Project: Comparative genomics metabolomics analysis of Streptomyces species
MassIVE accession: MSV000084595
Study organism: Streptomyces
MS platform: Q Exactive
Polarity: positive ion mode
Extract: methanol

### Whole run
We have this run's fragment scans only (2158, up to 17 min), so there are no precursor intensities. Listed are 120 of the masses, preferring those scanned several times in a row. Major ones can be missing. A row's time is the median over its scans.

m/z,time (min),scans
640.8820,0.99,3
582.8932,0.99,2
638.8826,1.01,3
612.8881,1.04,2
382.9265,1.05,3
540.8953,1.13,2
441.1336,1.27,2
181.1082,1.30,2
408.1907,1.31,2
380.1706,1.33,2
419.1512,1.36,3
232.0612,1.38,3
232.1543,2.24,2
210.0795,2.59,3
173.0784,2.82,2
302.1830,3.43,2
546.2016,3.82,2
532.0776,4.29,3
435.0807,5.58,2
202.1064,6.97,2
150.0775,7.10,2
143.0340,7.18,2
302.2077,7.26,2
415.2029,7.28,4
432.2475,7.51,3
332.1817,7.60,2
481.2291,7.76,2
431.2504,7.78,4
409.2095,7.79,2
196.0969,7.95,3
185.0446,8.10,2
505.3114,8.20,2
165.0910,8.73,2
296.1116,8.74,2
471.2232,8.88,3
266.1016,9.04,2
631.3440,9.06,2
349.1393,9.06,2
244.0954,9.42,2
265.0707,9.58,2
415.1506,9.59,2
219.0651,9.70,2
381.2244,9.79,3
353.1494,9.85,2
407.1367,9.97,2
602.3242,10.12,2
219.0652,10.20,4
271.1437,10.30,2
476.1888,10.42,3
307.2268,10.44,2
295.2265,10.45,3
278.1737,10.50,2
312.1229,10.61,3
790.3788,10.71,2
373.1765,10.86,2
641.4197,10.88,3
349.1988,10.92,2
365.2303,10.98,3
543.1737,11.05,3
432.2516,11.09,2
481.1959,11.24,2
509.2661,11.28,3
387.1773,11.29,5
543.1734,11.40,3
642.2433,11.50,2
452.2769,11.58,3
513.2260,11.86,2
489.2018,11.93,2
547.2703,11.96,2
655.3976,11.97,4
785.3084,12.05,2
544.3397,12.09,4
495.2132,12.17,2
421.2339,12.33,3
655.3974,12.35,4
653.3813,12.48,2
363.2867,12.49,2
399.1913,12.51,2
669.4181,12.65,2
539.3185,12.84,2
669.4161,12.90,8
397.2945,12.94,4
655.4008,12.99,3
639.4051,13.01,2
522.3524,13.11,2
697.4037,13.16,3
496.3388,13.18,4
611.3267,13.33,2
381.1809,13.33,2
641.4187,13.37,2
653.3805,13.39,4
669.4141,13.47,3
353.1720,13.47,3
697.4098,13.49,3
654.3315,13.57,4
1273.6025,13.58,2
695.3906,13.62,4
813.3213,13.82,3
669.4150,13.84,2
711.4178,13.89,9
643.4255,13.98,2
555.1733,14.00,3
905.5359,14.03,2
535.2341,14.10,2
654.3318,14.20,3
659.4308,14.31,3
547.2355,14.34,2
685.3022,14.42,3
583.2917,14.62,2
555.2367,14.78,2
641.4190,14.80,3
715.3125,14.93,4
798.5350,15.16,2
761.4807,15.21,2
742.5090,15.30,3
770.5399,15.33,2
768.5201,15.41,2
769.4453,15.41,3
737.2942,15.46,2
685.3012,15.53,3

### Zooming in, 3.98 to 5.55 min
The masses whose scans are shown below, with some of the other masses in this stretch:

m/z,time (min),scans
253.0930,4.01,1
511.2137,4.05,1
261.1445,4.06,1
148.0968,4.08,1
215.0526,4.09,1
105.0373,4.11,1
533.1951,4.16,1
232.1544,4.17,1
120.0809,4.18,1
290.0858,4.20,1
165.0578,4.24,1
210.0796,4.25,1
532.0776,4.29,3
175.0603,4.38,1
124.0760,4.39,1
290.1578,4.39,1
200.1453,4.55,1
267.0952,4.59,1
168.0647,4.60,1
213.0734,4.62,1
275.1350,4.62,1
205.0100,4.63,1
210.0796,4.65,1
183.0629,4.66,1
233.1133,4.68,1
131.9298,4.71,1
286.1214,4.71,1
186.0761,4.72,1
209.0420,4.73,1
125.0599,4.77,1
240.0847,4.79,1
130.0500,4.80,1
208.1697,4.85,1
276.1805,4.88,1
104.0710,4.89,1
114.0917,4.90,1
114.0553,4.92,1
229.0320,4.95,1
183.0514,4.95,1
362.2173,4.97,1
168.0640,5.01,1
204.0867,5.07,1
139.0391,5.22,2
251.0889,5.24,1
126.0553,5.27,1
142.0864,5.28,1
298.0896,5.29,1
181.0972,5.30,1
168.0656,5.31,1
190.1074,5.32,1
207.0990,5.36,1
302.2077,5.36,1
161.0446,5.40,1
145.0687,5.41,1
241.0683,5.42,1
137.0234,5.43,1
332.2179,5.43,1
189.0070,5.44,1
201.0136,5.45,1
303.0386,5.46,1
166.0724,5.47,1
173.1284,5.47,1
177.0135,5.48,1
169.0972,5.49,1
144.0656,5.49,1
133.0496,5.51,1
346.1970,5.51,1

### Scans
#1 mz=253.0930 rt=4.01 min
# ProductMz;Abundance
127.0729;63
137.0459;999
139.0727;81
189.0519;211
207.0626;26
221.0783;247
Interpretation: Likely formula C10H12N4O4 ([M+H]+, ion C10H13N4O4+). Estimated probability 1.00.
Annotated peaks: 137.0459: C5H5N4O+

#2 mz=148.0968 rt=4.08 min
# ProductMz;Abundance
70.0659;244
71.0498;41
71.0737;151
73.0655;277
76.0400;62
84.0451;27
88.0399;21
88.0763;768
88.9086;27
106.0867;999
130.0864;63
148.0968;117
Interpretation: Ion formula C6H14NO3+; adduct and structure open. Estimated probability 1.00. Likely class: Carboxylic acids and derivatives.
Annotated peaks: 70.0659: C4H8N+ (loss of C2H6O3); 71.0498: C4H7O+ (loss of C2H7NO2); 73.0655: C4H9O+ (loss of C2H5NO2); 76.0400: C2H6NO2+ (loss of C4H8O); 88.0763: C4H10NO+ (loss of C2H4O2); 106.0867: C4H12NO2+ (loss of C2H2O); 130.0864: C6H12NO2+ (loss of H2O); 148.0968: C6H14NO3+ (precursor)

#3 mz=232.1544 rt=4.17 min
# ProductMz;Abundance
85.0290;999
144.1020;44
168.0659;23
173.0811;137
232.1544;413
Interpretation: Fragments are those of a acylcarnitine. Mass fits CAR 4:0, C11H21NO4, as [M+H]+. The spectrum gives chain length, not branching or attachment site.
Annotated peaks: 85.0290: C4H5O2+; 144.1020: C7H14NO2+ (loss of C4H8O2); 173.0811: C8H13O4+ (loss of C3H9N); 232.1544: C11H22NO4+ (precursor)

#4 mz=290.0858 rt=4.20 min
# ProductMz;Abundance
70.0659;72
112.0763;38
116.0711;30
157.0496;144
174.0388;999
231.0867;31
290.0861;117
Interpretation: Likely formula C10H13N5O4 ([M+Na]+, ion C10H13N5NaO4+). Estimated probability 0.97.
Chance of each structure for C10H13N5O4 [M+Na]+: 2'-Deoxyguanosine, N=c1nc(O)c2ncn(C3CC(O)C(CO)O3)c2[nH]1: 0.22; none of these: 0.78
Annotated peaks: 70.0659: C4H8N+; 174.0388: C5H5N5NaO+; 290.0861: C10H13N5NaO4+ (precursor)

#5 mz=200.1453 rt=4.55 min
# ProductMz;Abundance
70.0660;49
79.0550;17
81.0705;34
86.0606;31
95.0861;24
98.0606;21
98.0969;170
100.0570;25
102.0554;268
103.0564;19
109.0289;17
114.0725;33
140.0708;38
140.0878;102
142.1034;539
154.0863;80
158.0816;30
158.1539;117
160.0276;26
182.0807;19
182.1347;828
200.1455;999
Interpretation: Mass differences fit H2O to 182.1347. Small ions: 98.0969 C6H12N+. No formula scored well. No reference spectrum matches.

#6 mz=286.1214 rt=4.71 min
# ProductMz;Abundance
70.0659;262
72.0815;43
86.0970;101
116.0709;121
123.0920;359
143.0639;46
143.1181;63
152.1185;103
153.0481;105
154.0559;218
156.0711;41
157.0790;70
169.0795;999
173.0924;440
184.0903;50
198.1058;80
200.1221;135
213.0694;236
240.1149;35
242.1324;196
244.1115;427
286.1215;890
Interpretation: Likely formula C12H19N3O3S ([M+H]+, ion C12H20N3O3S+). Estimated probability 0.77.
Chance of each structure for C12H19N3O3S [M+H]+: CSc1c(CC(C(=O)[O-])N(C)C(C)=O)[n+](C)cn1C (in silico): 0.20; none of these: 0.80
Annotated peaks: 70.0659: C4H8N+; 72.0815: C4H10N+; 86.0970: C5H12N+; 116.0709: C5H10NO2+; 123.0920: C7H11N2+; 143.0639: C6H11N2S+; 143.1181: C7H15N2O+; 152.1185: C8H14N3+; 153.0481: C7H9N2S+; 154.0559: C7H10N2S+•; 157.0790: C7H13N2S+; 169.0795: C8H13N2S+; 173.0924: C7H13N2O3+; 184.0903: C8H14N3S+; 198.1058: C9H16N3S+ (loss of C3H4O3); 200.1221: C9H18N3S+ (loss of C3H2O3); 213.0694: C9H13N2O2S+ (loss of C3H7NO); 242.1324: C11H20N3OS+ (loss of CO2); 244.1115: C10H18N3O2S+ (loss of C2H2O); 286.1215: C12H20N3O3S+ (precursor)

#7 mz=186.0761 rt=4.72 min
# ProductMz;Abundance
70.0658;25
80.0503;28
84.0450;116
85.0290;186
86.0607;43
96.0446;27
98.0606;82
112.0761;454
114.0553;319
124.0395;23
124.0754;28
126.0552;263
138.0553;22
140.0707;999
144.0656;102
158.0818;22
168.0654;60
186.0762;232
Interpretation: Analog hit: Monomethyl glutaric acid | COC(=O)CCCC(=O)O | [M+H-H2O]+ | delta +57.0215 | +C2H3NO. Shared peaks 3, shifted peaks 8. That gives C8H12NO4+. The scaffold is a hypothesis.
Annotated peaks: 85.0290: C4H5O2+; 112.0761: C6H10NO+ (loss of C2H2O3); 114.0553: C5H8NO2+ (loss of C3H4O2); 124.0754: C7H10NO+ (loss of CH2O3); 126.0552: C6H8NO2+ (loss of C2H4O2); 138.0553: C7H8NO2+ (loss of CH4O2); 140.0707: C7H10NO2+ (loss of CH2O2); 168.0654: C8H10NO3+ (loss of H2O); 186.0762: C8H12NO4+ (precursor)

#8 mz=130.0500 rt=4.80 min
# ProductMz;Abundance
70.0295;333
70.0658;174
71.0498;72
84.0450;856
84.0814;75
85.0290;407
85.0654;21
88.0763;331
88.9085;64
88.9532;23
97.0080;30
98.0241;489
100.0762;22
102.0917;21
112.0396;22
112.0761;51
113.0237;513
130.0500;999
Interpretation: Ion formula C5H8NO3+; adduct and structure open. Estimated probability 0.99.
Annotated peaks: 70.0295: C3H4NO+ (loss of C2H4O2); 71.0498: C4H7O+ (loss of CHNO2); 84.0450: C4H6NO+ (loss of CH2O2); 85.0290: C4H5O2+ (loss of CH3NO); 98.0241: C4H4NO2+ (loss of CH4O); 113.0237: C5H5O3+ (loss of NH3); 130.0500: C5H8NO3+ (precursor)

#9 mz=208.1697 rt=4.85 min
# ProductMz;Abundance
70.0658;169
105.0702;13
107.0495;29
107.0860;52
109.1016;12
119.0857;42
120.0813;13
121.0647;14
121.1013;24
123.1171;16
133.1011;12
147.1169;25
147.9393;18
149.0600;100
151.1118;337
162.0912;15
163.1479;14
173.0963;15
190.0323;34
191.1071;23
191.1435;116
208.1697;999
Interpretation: Likely formula C13H21NO ([M+H]+, ion C13H22NO+). Estimated probability 0.75.
Annotated peaks: 70.0658: C4H8N+; 107.0495: C7H7O+; 107.0860: C8H11+; 119.0857: C9H11+ (loss of C4H11NO); 121.0647: C8H9O+ (loss of C5H13N); 121.1013: C9H13+ (loss of C4H9NO); 123.1171: C9H15+ (loss of C4H7NO); 147.1169: C11H15+ (loss of C2H7NO); 151.1118: C10H15O+ (loss of C3H7N); 163.1479: C12H19+ (loss of CH3NO); 191.1435: C13H19O+ (loss of NH3); 208.1697: C13H22NO+ (precursor)

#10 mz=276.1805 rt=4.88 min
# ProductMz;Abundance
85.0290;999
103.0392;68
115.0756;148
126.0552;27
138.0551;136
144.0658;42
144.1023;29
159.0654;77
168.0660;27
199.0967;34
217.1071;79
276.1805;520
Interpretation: Lipid: CAR 6:0;O (C13H25NO5, [M+H]+).
Annotated peaks: 85.0290: C4H5O2+; 103.0392: C4H7O3+; 115.0756: C6H11O2+; 138.0551: C7H8NO2+; 144.0658: C6H10NO3+; 159.0654: C7H11O4+; 217.1071: C10H17O5+ (loss of C3H9N); 276.1805: C13H26NO5+ (precursor)

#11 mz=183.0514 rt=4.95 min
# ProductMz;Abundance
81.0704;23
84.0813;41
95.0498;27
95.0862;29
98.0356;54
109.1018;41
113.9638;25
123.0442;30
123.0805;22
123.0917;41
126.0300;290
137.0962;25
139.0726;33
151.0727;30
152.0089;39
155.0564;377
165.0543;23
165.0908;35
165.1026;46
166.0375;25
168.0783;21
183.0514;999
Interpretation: Likely formula C6H6N4O3 ([M+H]+, ion C6H7N4O3+). Estimated probability 0.96.
Chance of each structure for C6H6N4O3 [M+H]+: 1-methyluric acid, Cn1c(=O)[nH]c2[nH]c(=O)[nH]c2c1=O: 0.44; CN1C(=O)NC(=N)C(=NC=O)C1=O: 0.10; none of these: 0.46
Annotated peaks: 98.0356: C3H4N3O+ (loss of C3H3NO2); 126.0300: C4H4N3O2+ (loss of C2H3NO); 155.0564: C5H7N4O2+ (loss of CO); 183.0514: C6H7N4O3+ (precursor)

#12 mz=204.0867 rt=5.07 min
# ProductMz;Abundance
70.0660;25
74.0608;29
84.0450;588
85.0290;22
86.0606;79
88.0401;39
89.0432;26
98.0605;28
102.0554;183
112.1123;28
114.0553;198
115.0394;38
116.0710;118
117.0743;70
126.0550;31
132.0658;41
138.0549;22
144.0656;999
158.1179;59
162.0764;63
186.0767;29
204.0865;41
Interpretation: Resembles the [M+H]+ spectrum of N-acetyl-dl-glutamic acid (CC(=O)NC(CCC(=O)O)C(=O)O, m/z 190.0710); the precursor differs by +CH2. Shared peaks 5, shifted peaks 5. So [M+H]+ of C8H13NO5. The scaffold is a hypothesis.
Annotated peaks: 70.0660: C4H8N+; 84.0450: C4H6NO+; 86.0606: C4H8NO+; 88.0401: C3H6NO2+; 98.0605: C5H8NO+; 102.0554: C4H8NO2+; 116.0710: C5H10NO2+ (loss of C3H4O3); 126.0550: C6H8NO2+ (loss of C2H6O3); 144.0656: C6H10NO3+ (loss of C2H4O2); 162.0764: C6H12NO4+ (loss of C2H2O); 186.0767: C8H12NO4+ (loss of H2O); 204.0865: C8H14NO5+ (precursor)

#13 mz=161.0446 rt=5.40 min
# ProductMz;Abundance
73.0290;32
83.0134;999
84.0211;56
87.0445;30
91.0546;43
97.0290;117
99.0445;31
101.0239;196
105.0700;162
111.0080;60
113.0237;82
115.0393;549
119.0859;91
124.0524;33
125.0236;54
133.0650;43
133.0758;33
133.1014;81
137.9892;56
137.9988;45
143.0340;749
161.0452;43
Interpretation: Ion formula C6H9O5+; adduct and structure open. Estimated probability 1.00.
Annotated peaks: 83.0134: C4H3O2+ (loss of C2H6O3); 97.0290: C5H5O2+ (loss of CH2O2 + H2O); 101.0239: C4H5O3+ (loss of C2H4O2); 111.0080: C5H3O3+; 113.0237: C5H5O3+ (loss of CH4O2); 115.0393: C5H7O3+ (loss of CH2O2); 125.0236: C6H5O3+ (loss of 2 H2O); 143.0340: C6H7O4+ (loss of H2O); 161.0452: C6H9O5+ (precursor)

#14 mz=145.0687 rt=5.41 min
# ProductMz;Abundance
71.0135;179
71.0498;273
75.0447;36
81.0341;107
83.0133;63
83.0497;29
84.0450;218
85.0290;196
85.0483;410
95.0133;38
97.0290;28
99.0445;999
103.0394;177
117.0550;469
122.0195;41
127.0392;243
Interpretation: Mass differences fit C2H4O2 to 85.0483. No formula scored well. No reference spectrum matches.

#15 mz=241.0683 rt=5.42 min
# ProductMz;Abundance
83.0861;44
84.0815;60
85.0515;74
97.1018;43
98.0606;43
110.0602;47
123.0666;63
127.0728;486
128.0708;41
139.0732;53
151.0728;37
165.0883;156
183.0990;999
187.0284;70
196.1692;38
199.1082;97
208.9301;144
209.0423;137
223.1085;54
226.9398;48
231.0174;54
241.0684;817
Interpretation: Mass differences fit CH4O to 209.0423. Small ions: 123.0666 C5H7N4+. No formula scored well. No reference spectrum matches.

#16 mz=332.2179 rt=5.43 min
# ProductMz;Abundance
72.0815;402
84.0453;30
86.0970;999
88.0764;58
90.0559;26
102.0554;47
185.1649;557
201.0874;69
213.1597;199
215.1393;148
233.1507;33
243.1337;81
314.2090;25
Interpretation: [M+H]+ of C15H29N3O5; a weak lead is Leu-Val-Thr, CC(C)CC(N)C(=O)NC(C(=O)NC(C(=O)O)C(C)O)C(C)C or something close to it. Estimated probability 0.50. Likely class: Polypeptides.
Chance of each structure for C15H29N3O5 [M+H]+: Leu-Val-Thr, CC(C)CC(N)C(=O)NC(C(=O)NC(C(=O)O)C(C)O)C(C)C: 0.06; Val-Leu-Thr, CC(C)CC(NC(=O)C(N)C(C)C)C(=O)NC(C(=O)O)C(C)O: 0.05; Ile-Val-Thr, CCC(C)C(N)C(=O)NC(C(=O)NC(C(=O)O)C(C)O)C(C)C: 0.04; none of these: 0.85
Annotated peaks: 72.0815: C4H10N+; 86.0970: C5H12N+; 88.0764: C4H10NO+; 102.0554: C4H8NO2+; 185.1649: C10H21N2O+; 201.0874: C8H13N2O4+; 213.1597: C11H21N2O2+; 215.1393: C10H19N2O3+; 243.1337: C11H19N2O4+ (loss of C4H11NO)

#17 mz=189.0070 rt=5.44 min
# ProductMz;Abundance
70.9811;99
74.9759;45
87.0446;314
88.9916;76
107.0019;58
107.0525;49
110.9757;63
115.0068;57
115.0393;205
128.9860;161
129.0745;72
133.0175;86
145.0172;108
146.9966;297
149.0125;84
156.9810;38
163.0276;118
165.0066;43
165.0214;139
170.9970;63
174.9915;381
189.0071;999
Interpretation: Probably not a sample metabolite as such: calcium adduct ion, CaC6H8NO2Na+. Estimated probability 0.61.

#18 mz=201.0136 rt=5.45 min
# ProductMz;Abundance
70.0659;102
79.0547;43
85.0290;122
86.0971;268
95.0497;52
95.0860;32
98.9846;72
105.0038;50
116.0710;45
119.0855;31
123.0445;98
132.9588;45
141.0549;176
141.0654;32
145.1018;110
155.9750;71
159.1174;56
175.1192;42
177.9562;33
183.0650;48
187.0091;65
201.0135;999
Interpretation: No formula scored well. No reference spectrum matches.

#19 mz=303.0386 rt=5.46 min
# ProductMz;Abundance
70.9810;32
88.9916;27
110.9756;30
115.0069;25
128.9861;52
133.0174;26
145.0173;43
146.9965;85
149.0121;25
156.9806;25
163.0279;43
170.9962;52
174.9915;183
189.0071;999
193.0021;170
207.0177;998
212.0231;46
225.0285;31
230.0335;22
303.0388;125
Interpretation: Likely metal adduct ion. Estimated probability 0.81.

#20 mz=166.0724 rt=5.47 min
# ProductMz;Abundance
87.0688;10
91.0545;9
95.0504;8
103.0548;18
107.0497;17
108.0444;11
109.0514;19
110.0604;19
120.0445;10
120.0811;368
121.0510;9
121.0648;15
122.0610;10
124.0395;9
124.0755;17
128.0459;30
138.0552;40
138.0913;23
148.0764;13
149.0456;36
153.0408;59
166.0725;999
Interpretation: Best ion formula, uncertain: C6H8N5O+.

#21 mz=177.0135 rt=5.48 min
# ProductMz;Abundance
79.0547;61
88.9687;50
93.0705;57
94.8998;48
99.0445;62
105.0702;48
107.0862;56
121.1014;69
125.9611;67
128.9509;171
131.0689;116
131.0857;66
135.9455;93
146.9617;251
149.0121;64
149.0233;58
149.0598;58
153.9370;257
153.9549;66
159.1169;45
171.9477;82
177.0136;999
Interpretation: No formula scored well. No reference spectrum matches.

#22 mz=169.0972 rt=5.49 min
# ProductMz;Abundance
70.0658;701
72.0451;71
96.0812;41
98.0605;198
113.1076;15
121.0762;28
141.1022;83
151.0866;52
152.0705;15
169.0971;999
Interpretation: [M+H]+ of C8H12N2O2, probably Cyclo(-Ala-Pro), CC1N=C(O)C2CCCN2C1=O. Estimated probability 0.71. Likely class: Carboxylic acids and derivatives.
Chance of each structure for C8H12N2O2 [M+H]+: Cyclo(-Ala-Pro), CC1N=C(O)C2CCCN2C1=O: 0.71; none of these: 0.29
Annotated peaks: 70.0658: C4H8N+ pyrrolinium (proline/pyrrolidine immonium); 72.0451: C3H6NO+ (loss of C5H7NO); 96.0812: C6H10N+ (loss of C2H3NO2); 98.0605: C5H8NO+ (loss of C3H5NO); 141.1022: C7H13N2O+ (loss of CO); 151.0866: C8H11N2O+ (loss of H2O); 169.0971: C8H13N2O2+ (precursor)

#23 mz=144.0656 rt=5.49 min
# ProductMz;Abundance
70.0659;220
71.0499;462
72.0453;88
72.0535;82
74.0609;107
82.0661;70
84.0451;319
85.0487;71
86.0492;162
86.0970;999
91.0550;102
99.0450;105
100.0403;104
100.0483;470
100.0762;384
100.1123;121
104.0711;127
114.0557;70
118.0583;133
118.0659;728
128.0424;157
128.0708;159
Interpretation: Ion formula C6H10NO3+; adduct and structure open. This scan alone may not settle the call. Some main peaks are unassigned, so the spectrum may be mixed.

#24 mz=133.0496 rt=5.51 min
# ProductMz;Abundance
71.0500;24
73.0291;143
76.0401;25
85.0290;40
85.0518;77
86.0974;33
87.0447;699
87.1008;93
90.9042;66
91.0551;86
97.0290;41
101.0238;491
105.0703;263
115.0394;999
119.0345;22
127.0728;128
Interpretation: Likely formula C5H8O4 ([M+H]+, ion C5H9O4+). Estimated probability 0.98.
Chance of each structure for C5H8O4 [M+H]+: 4-Methoxy-4-oxobutanoic acid, COC(=O)CCC(=O)O: 0.18; Glutaric acid, O=C(O)CCCC(=O)O: 0.04; none of these: 0.78
Annotated peaks: 73.0291: C3H5O2+ (loss of C2H4O2); 85.0290: C4H5O2+ (loss of CH4O2); 87.0447: C4H7O2+ (loss of CH2O2); 97.0290: C5H5O2+ (loss of 2 H2O); 101.0238: C4H5O3+ (loss of CH4O); 115.0394: C5H7O3+ (loss of H2O)

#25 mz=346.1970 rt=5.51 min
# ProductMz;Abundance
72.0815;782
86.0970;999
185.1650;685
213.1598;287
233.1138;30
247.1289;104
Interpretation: Likely formula C15H27N3O6 ([M+H]+, ion C15H28N3O6+). Estimated probability 0.96. Likely class: Polypeptides.
Annotated peaks: 72.0815: C4H10N+; 86.0970: C5H12N+; 185.1650: C10H21N2O+; 213.1598: C11H21N2O2+; 247.1289: C10H19N2O5+ (loss of C5H9NO)

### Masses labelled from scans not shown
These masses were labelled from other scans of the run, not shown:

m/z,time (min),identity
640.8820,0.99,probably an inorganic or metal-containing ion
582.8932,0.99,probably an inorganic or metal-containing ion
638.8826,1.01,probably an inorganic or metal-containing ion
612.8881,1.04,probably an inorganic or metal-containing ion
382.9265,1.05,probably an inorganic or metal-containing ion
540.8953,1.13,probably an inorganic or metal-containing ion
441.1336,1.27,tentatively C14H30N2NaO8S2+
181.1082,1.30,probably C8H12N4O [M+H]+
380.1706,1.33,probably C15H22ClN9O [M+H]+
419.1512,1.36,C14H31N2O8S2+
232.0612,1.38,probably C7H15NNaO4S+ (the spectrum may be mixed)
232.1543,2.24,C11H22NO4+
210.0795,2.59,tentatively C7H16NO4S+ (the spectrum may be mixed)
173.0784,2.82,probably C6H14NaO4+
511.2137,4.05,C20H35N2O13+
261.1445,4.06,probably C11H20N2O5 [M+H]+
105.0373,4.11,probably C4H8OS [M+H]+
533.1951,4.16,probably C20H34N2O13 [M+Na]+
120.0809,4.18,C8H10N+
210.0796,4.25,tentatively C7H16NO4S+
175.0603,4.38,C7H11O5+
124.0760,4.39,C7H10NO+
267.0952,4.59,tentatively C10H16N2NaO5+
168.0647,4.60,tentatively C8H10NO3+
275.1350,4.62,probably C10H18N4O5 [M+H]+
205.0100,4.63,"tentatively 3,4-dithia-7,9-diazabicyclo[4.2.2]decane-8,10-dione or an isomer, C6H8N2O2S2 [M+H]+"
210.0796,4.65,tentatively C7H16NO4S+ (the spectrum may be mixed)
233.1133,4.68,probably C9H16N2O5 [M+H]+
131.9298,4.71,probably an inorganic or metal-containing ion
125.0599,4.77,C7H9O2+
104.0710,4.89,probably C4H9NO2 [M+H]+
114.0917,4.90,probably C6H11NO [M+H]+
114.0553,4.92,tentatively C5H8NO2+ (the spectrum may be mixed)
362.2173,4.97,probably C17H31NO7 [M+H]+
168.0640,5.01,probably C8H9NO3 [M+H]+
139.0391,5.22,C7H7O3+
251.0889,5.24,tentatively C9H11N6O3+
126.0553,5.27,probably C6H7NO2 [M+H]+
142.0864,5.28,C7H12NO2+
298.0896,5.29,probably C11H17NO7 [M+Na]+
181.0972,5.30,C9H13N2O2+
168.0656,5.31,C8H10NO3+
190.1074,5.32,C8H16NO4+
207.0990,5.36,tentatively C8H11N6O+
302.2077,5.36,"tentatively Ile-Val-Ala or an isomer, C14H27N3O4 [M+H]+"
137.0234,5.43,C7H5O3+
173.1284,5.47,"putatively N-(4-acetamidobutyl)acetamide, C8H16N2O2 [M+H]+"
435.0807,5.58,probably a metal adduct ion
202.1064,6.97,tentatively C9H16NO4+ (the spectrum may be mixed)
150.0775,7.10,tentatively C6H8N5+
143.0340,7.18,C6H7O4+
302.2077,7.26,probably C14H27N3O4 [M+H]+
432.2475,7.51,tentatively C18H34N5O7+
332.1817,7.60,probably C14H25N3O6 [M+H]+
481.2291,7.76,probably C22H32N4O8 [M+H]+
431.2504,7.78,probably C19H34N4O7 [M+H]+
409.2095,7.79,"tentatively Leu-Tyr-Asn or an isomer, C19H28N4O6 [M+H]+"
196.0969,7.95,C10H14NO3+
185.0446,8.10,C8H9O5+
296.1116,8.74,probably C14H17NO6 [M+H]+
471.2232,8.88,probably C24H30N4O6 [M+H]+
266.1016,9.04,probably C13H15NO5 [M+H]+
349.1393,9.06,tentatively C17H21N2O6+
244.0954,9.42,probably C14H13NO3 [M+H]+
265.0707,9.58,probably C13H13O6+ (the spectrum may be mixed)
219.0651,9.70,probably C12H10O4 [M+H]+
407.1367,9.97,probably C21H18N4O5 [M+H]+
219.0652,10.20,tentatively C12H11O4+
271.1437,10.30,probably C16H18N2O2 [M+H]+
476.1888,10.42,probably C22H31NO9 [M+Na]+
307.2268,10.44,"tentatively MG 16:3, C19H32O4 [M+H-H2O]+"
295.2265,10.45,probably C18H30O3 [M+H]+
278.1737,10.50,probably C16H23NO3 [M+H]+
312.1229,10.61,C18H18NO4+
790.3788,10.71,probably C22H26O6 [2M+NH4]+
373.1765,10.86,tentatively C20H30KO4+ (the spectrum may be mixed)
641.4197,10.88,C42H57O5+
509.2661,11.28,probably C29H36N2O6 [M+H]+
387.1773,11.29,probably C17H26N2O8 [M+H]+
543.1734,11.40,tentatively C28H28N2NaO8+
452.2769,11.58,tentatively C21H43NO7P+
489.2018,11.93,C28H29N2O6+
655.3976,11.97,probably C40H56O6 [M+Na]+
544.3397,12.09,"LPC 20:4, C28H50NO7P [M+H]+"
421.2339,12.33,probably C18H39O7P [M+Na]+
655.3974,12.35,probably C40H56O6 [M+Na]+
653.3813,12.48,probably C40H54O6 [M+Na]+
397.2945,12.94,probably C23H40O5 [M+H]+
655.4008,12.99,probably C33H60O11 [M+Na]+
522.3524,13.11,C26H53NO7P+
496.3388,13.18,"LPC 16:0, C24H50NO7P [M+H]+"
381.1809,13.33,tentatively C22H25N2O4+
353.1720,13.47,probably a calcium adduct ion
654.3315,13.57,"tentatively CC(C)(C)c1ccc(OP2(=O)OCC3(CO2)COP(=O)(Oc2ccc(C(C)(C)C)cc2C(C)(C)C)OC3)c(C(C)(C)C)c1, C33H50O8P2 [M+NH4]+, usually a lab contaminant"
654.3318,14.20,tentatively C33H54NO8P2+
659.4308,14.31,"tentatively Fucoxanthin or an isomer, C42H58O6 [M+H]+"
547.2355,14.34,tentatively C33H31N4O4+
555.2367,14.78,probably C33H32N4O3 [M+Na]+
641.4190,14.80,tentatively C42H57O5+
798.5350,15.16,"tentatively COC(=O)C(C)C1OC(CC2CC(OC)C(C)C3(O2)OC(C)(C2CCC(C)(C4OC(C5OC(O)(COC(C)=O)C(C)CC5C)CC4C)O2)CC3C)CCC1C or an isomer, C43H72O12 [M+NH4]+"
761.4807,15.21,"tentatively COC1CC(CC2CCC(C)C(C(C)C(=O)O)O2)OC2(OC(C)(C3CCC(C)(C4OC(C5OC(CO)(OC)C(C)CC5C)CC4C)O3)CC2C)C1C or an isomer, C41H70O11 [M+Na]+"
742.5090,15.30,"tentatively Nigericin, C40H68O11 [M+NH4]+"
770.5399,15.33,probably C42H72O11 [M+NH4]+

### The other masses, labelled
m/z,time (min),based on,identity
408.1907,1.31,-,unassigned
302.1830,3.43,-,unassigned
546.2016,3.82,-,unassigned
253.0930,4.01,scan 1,probably C10H12N4O4 [M+H]+
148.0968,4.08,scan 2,C6H14NO3+
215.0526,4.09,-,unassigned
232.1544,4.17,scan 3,"CAR 4:0, C11H21NO4 [M+H]+"
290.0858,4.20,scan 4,probably C10H13N5O4 [M+Na]+
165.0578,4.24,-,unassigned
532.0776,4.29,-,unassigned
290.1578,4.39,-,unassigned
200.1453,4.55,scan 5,unassigned
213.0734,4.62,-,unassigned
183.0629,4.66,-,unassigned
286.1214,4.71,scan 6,probably C12H19N3O3S [M+H]+
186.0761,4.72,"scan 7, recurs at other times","C8H12NO4+ (perhaps background, or a peak's tail)"
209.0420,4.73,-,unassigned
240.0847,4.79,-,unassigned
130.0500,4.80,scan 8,C5H8NO3+
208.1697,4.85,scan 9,probably C13H21NO [M+H]+
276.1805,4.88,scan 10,"CAR 6:0;O, C13H25NO5 [M+H]+"
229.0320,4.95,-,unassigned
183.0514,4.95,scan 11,probably C6H6N4O3 [M+H]+
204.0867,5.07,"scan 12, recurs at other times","probably C8H13NO5 [M+H]+ (perhaps background, or a peak's tail)"
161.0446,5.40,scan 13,C6H9O5+
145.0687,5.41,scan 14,unassigned
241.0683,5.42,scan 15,unassigned
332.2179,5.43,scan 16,"tentatively Leu-Val-Thr or an isomer, C15H29N3O5 [M+H]+"
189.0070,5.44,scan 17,probably a calcium adduct ion
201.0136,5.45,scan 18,unassigned
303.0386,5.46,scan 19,probably a metal adduct ion
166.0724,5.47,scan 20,tentatively C6H8N5O+
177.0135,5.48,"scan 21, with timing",probably [M+2Na-H]+ of the molecule that gives 133.0496 (C5H8O4)
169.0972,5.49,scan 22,"likely Cyclo(-Ala-Pro), C8H12N2O2 [M+H]+"
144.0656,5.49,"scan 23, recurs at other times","probably C6H10NO3+ (the spectrum may be mixed) (perhaps background, or a peak's tail)"
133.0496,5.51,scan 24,probably C5H8O4 [M+H]+
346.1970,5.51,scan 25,probably C15H27N3O6 [M+H]+
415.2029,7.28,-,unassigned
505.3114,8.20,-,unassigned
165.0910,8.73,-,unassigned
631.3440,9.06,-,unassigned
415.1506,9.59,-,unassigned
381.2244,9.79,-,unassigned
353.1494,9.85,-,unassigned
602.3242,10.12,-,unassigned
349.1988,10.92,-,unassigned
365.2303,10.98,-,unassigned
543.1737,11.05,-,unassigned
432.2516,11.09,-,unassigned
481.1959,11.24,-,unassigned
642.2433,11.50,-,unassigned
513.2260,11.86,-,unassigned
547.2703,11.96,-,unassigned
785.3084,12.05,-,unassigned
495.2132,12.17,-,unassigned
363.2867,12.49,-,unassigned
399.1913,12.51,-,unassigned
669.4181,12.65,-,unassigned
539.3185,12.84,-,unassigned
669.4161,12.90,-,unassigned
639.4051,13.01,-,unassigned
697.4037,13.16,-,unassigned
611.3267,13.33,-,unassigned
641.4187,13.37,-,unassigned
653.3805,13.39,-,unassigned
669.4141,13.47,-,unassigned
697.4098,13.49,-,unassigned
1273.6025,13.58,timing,"probably [2M+H]+ of the molecule that gives 654.3315 (C33H50O8P2), usually a lab contaminant"
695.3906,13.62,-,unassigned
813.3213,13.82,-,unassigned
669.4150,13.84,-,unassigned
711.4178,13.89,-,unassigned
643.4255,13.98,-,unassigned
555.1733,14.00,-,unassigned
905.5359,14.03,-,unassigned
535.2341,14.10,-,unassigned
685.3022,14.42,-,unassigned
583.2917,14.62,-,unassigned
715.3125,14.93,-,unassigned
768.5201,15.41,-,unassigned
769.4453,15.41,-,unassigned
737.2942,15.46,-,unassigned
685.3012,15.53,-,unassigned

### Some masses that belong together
- At 5.51 min, 2 masses probably come from one molecule, C5H8O4: 133.0496 [M+H]+ and 177.0135 [M+2Na-H]+.
- At 13.57 min, 2 masses probably come from one molecule, tentatively CC(C)(C)c1ccc(OP2(=O)OCC3(CO2)COP(=O)(Oc2ccc(C(C)(C)C)cc2C(C)(C)C)OC3)c(C(C)(C)C)c1 (C33H50O8P2), usually a lab contaminant: 654.3315 [M+NH4]+ and 1273.6025 [2M+H]+.